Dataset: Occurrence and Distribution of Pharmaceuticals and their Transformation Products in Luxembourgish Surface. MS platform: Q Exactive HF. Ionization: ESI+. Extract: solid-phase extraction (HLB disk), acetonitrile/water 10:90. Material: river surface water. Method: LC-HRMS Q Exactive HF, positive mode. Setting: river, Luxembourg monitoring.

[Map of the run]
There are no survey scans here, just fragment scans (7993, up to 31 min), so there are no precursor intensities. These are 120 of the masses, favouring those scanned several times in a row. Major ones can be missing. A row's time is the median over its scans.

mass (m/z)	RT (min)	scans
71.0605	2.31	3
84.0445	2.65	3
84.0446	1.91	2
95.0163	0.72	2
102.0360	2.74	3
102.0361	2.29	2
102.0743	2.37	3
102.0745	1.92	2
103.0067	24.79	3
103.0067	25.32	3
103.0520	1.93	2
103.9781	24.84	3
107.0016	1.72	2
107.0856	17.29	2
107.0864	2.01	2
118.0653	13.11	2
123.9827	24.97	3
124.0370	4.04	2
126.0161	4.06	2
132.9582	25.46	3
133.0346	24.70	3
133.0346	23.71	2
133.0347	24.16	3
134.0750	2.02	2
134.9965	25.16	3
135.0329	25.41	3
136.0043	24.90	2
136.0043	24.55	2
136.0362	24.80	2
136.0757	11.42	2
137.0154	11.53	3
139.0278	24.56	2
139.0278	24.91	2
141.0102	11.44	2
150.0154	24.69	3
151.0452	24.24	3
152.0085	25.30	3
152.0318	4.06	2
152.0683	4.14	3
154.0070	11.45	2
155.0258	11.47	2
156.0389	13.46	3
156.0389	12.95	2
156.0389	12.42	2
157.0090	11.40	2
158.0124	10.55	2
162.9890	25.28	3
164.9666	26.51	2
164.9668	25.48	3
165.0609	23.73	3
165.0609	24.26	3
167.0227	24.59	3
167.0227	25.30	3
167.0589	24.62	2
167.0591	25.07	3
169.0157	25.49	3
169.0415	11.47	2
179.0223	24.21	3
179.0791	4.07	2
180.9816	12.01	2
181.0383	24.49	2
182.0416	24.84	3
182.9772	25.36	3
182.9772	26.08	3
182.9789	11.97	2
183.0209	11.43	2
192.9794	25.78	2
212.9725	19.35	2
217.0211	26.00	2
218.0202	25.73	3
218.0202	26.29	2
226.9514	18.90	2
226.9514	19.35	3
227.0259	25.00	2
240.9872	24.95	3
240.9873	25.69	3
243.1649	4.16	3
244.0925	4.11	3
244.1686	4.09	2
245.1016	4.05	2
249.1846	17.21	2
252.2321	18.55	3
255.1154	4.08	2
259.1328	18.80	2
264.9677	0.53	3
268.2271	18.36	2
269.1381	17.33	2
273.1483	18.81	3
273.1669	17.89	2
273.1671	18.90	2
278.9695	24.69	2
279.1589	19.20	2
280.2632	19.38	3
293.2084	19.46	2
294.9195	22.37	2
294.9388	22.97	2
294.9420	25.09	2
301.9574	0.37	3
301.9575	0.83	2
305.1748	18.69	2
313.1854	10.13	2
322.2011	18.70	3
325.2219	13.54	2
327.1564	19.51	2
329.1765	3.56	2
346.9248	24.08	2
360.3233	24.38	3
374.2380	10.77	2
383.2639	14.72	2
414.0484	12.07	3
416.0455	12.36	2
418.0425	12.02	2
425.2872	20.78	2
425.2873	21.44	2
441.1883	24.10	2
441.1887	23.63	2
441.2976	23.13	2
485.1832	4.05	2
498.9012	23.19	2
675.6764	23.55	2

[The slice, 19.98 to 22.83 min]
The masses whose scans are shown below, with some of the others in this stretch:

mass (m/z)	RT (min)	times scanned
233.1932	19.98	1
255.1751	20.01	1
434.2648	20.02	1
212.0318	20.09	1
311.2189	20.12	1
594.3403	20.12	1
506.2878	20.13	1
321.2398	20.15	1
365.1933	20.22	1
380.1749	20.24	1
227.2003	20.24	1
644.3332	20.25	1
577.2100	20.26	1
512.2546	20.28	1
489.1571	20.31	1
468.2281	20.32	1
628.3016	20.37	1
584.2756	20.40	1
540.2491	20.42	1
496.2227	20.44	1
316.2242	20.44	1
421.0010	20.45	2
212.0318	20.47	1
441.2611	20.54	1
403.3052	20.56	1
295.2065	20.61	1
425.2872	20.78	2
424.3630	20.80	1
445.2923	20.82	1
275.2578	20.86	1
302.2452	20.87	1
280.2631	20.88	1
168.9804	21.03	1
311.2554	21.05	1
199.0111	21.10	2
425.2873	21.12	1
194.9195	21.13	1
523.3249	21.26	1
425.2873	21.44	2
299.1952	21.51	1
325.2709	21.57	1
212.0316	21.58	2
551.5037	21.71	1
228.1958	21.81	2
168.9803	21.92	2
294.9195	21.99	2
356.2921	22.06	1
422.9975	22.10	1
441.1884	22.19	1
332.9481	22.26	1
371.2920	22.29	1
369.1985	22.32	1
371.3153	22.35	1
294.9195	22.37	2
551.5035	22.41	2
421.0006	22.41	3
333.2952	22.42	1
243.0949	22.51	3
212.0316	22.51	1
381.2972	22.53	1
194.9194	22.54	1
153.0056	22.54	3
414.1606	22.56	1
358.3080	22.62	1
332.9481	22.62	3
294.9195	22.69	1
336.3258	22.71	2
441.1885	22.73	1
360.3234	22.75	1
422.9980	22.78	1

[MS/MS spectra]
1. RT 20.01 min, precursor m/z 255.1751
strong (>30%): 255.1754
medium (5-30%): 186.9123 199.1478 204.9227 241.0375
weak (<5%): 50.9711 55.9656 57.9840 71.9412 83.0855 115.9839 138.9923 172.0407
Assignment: Best ion formula, uncertain: C18H23O+. This scan alone may not settle the call.

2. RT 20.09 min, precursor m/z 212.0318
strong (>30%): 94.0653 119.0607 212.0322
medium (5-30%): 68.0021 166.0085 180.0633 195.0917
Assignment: Unassigned.

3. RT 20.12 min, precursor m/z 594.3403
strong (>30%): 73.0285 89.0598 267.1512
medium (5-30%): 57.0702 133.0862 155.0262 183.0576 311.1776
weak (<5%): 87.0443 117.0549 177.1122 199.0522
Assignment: Tentative formulas, best first: C28H53NO10P+ 0.63; C30H53KNO8+ 0.08. Top candidate: [M+H]+ of C28H52NO10P. If C28H53NO10P+: fragments: 311.1776 C17H28O3P+, 133.0862 C6H13O3+, 89.0598 C4H9O2+, 73.0285 C3H5O2+, 57.0702 C4H9+.

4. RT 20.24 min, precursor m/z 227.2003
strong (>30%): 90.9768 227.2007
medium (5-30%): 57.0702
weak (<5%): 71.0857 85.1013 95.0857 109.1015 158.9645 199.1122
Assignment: C14H27O2+; most likely C14H26O2 as [M+H]+. No structure assigned.

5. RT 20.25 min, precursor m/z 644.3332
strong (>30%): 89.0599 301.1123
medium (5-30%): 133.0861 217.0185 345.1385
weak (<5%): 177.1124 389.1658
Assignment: Small ions: 133.0861 C6H13O3+, 89.0599 C4H9O2+. Often a marker: 133.0861 (polyethylene glycol unit), 89.0599 (polyethylene glycol unit); isomers are possible.

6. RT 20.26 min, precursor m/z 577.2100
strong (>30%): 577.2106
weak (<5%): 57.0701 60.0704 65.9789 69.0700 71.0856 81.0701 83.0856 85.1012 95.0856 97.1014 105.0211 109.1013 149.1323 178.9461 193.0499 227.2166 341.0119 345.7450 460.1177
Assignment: Small ions: 149.1323 C11H17+, 109.1013 C8H13+, 97.1014 C7H13+, 95.0856 C7H11+, 85.1012 C6H13+, 83.0856 C6H11+, 81.0701 C6H9+, 71.0856 C5H11+, 69.0700 C5H9+, 57.0701 C4H9+.

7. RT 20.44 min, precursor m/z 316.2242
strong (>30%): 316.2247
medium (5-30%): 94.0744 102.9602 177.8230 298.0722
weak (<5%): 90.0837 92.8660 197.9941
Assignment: The ion is C18H31NNaO2+. Another ion of the same compound would help confirm this.

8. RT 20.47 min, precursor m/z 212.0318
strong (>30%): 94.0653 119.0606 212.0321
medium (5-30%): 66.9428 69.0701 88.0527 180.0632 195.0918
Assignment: Unknown.

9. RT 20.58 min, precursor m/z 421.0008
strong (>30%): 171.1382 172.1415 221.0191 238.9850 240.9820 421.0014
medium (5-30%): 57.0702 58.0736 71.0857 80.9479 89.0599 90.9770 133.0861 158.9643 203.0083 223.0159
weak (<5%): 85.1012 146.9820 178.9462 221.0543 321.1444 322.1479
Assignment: Tentatively Sucralose, OCC1OC(OC2(CCl)OC(CCl)C(O)C2O)C(O)C(O)C1Cl or a related isomer (C12H19Cl3O8, [M+Na]+). What was isolated is the M+2 isotope of that ion.

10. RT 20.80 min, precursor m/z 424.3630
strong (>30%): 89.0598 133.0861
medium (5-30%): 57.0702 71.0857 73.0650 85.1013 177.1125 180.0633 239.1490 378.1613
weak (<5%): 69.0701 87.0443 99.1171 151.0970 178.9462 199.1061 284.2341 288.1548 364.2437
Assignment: Tentatively Laureth-5, CCCCCCCCCCCCOCCOCCOCCOCCOCCO or a related isomer (C22H46O6, [M+NH4]+). Class: Organooxygen compounds.
Assigned peaks: 57.0702 C4H9+ | 71.0857 C5H11+ | 73.0650 C4H9O+ | 85.1013 C6H13+ | 239.1490 C10H23O6+

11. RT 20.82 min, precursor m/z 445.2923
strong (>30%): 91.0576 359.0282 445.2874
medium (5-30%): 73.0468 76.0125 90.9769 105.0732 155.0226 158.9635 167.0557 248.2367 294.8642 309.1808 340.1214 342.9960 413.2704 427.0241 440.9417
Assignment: Appears at about the same time as scan 10, and the two masses fit one molecule, C22H46O6, as [M+NH4]+ there and [M+K]+ here. Going by this scan only: Reads as siloxane background ion.

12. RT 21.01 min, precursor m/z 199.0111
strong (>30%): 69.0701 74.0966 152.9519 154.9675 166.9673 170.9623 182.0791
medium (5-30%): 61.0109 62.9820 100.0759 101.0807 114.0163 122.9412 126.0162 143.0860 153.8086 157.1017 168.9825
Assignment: Reads as inorganic or metal-containing ion. This scan alone may not settle the call.

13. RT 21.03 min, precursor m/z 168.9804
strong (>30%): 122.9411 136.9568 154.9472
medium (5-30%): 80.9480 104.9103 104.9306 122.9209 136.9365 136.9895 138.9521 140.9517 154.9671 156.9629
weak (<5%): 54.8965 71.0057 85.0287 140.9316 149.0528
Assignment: Reads as inorganic or metal-containing ion.

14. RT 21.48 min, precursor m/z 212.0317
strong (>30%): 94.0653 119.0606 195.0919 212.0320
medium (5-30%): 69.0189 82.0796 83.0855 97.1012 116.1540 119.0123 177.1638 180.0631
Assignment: Unassigned.

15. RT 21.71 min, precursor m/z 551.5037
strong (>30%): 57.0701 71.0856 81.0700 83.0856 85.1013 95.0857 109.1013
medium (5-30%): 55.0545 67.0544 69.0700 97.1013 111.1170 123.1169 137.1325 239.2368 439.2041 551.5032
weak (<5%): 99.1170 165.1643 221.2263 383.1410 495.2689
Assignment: Best ion formula, uncertain: C35H67O4+.
Assigned peaks: 55.0545 C4H7+ | 57.0701 C4H9+ | 67.0544 C5H7+ | 69.0700 C5H9+ | 71.0856 C5H11+ | 81.0700 C6H9+ | 83.0856 C6H11+ | 85.1013 C6H13+ | 95.0857 C7H11+ | 97.1013 C7H13+ | 99.1170 C7H15+ | 109.1013 C8H13+ | 111.1170 C8H15+ | 123.1169 C9H15+ | 137.1325 C10H17+ | 239.2368 C16H31O+ | 551.5032 C35H67O4+ (precursor)

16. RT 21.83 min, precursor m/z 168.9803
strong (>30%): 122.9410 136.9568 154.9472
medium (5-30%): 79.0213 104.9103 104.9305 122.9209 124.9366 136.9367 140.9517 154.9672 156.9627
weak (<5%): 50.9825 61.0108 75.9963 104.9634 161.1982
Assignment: Reads as inorganic or metal-containing ion.

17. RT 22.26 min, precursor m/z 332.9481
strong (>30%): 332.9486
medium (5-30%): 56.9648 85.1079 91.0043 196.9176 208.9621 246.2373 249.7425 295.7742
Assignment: Reads as inorganic or metal-containing ion.

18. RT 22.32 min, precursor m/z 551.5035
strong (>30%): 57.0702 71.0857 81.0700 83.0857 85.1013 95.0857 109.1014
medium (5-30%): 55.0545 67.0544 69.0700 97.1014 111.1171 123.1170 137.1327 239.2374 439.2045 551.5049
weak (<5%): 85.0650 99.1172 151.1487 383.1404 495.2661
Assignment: Best ion formula, uncertain: C35H67O4+.
Assigned peaks: 55.0545 C4H7+ | 57.0702 C4H9+ | 67.0544 C5H7+ | 69.0700 C5H9+ | 71.0857 C5H11+ | 81.0700 C6H9+ | 83.0857 C6H11+ | 85.1013 C6H13+ | 95.0857 C7H11+ | 97.1014 C7H13+ | 99.1172 C7H15+ | 109.1014 C8H13+ | 111.1171 C8H15+ | 123.1170 C9H15+ | 137.1327 C10H17+ | 239.2374 C16H31O+ | 551.5049 C35H67O4+ (precursor)

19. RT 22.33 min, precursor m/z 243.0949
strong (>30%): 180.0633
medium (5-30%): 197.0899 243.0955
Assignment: C8H14F3N2O3+; most likely C8H13F3N2O3 as [M+H]+. No structure assigned. Class: Carboxylic acids and derivatives.
Assigned peaks: 180.0633 C7H9F3NO+ | 197.0899 C7H12F3N2O+ | 243.0955 C8H14F3N2O3+ (precursor)
Candidates for C8H13F3N2O3 [M+H]+, with the chance of each: N(6)-trifluoroacetyl-lysine, NC(CCCCNC(=O)C(F)(F)F)C(=O)O 0.31 | not listed 0.69

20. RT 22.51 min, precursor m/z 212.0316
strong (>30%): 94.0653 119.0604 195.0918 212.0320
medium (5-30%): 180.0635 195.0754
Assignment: Not annotated.

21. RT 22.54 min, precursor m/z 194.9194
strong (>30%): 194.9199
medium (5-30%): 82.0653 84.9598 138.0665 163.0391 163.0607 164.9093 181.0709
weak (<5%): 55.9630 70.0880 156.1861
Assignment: Neutral losses: CH2O to 164.9093.

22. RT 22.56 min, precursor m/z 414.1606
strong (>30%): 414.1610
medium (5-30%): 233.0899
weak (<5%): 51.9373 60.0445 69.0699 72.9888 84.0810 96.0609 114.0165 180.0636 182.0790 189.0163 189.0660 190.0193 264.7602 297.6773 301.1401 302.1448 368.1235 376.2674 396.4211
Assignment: Small ions: 84.0810 C5H10N+, 69.0699 C5H9+, 60.0445 C2H6NO+.

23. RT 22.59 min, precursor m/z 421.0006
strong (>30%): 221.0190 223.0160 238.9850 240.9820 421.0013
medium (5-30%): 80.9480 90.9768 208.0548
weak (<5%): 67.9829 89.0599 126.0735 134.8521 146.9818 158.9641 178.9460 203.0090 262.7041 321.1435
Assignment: Tentatively Sucralose, OCC1OC(OC2(CCl)OC(CCl)C(O)C2O)C(O)C(O)C1Cl or a related isomer (C12H19Cl3O8, [M+Na]+). What was isolated is the M+2 isotope of that ion.

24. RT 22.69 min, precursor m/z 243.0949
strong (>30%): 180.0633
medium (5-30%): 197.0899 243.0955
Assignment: C8H14F3N2O3+; most likely C8H13F3N2O3 as [M+H]+. No structure assigned. Class: Carboxylic acids and derivatives.
Assigned peaks: 180.0633 C7H9F3NO+ | 197.0899 C7H12F3N2O+ | 243.0955 C8H14F3N2O3+ (precursor)
Candidates for C8H13F3N2O3 [M+H]+, with the chance of each: N(6)-trifluoroacetyl-lysine, NC(CCCCNC(=O)C(F)(F)F)C(=O)O 0.31 | not listed 0.69

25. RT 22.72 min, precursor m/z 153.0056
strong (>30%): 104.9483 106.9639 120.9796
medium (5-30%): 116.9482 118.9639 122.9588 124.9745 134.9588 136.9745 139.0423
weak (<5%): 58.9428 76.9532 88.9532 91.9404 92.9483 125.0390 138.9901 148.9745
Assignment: Reads as inorganic or metal-containing ion.

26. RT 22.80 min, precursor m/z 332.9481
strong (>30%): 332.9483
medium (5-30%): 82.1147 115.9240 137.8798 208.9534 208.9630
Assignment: Reads as inorganic or metal-containing ion.

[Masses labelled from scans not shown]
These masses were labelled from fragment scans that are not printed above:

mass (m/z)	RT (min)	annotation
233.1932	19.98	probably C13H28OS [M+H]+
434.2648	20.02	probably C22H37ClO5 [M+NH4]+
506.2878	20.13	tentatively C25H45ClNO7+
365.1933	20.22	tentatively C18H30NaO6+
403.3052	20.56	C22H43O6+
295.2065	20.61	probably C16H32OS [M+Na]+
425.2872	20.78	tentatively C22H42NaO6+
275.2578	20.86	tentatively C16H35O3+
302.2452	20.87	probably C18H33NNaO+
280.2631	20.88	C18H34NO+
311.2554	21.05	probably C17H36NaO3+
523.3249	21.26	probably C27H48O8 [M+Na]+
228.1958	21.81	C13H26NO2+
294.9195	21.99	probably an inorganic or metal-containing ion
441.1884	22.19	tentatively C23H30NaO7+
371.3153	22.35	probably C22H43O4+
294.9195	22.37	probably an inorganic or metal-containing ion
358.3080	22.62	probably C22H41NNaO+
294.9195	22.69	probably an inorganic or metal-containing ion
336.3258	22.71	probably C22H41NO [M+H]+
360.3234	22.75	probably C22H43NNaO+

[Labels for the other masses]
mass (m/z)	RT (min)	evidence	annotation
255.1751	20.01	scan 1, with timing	tentatively C18H23O+, though it may just be [M+Na]+ of the molecule that gives 233.1932 (C13H28OS)
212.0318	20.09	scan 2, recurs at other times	unknown (perhaps background, or a peak's tail)
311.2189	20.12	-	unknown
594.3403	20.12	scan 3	unknown
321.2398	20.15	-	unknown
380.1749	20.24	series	likely an ethoxylated polymer, one of a series with steps of C2H4O
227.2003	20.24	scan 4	probably C14H26O2 [M+H]+
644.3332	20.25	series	likely an ethoxylated polymer, one of a series with steps of C2H4O
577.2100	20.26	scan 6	unknown
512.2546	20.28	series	likely an ethoxylated polymer, one of a series with steps of C2H4O
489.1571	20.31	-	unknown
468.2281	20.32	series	likely an ethoxylated polymer, one of a series with steps of C2H4O
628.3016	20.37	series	likely an ethoxylated polymer, one of a series with steps of C2H4O
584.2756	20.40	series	likely an ethoxylated polymer, one of a series with steps of C2H4O
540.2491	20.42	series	likely an ethoxylated polymer, one of a series with steps of C2H4O
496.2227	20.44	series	likely an ethoxylated polymer, one of a series with steps of C2H4O
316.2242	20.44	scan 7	probably C18H31NNaO2+
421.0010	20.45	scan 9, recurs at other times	perhaps an isotope peak of C12H19Cl3NaO8+ (perhaps background, or a peak's tail)
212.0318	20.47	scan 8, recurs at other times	unknown (perhaps background, or a peak's tail)
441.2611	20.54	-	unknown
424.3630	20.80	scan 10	tentatively Laureth-5 or an isomer, C22H46O6 [M+NH4]+, usually a lab contaminant
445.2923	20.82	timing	probably [M+K]+ of the molecule that gives 424.3630 (tentatively Laureth-5 or an isomer), usually a lab contaminant
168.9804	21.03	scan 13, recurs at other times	probably an inorganic or metal-containing ion (perhaps background, or a peak's tail)
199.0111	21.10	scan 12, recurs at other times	probably an inorganic or metal-containing ion (perhaps background, or a peak's tail)
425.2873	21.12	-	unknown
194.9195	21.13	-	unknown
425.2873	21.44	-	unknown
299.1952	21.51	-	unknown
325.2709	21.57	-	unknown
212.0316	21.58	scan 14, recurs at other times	unknown (perhaps background, or a peak's tail)
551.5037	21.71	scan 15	tentatively C35H67O4+
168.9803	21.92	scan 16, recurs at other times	probably an inorganic or metal-containing ion (perhaps background, or a peak's tail)
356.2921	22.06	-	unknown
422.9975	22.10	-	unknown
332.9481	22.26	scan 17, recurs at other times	probably an inorganic or metal-containing ion (perhaps background, or a peak's tail)
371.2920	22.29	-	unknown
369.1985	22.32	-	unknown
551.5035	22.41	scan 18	tentatively C35H67O4+
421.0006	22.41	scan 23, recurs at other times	perhaps an isotope peak of C12H19Cl3NaO8+ (perhaps background, or a peak's tail)
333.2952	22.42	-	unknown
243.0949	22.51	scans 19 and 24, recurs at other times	probably C8H13F3N2O3 [M+H]+ (perhaps background, or a peak's tail)
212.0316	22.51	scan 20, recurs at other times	unknown (perhaps background, or a peak's tail)
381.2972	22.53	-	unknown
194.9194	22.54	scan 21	unknown
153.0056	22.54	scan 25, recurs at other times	probably an inorganic or metal-containing ion (perhaps background, or a peak's tail)
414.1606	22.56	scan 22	unknown
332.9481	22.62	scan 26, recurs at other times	probably an inorganic or metal-containing ion (perhaps background, or a peak's tail)
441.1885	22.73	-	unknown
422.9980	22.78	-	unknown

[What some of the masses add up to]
- At 20.80 min, 2 masses probably come from one molecule, tentatively Laureth-5 or an isomer (C22H46O6), usually a lab contaminant: 424.3630 [M+NH4]+ and 445.2923 [M+K]+.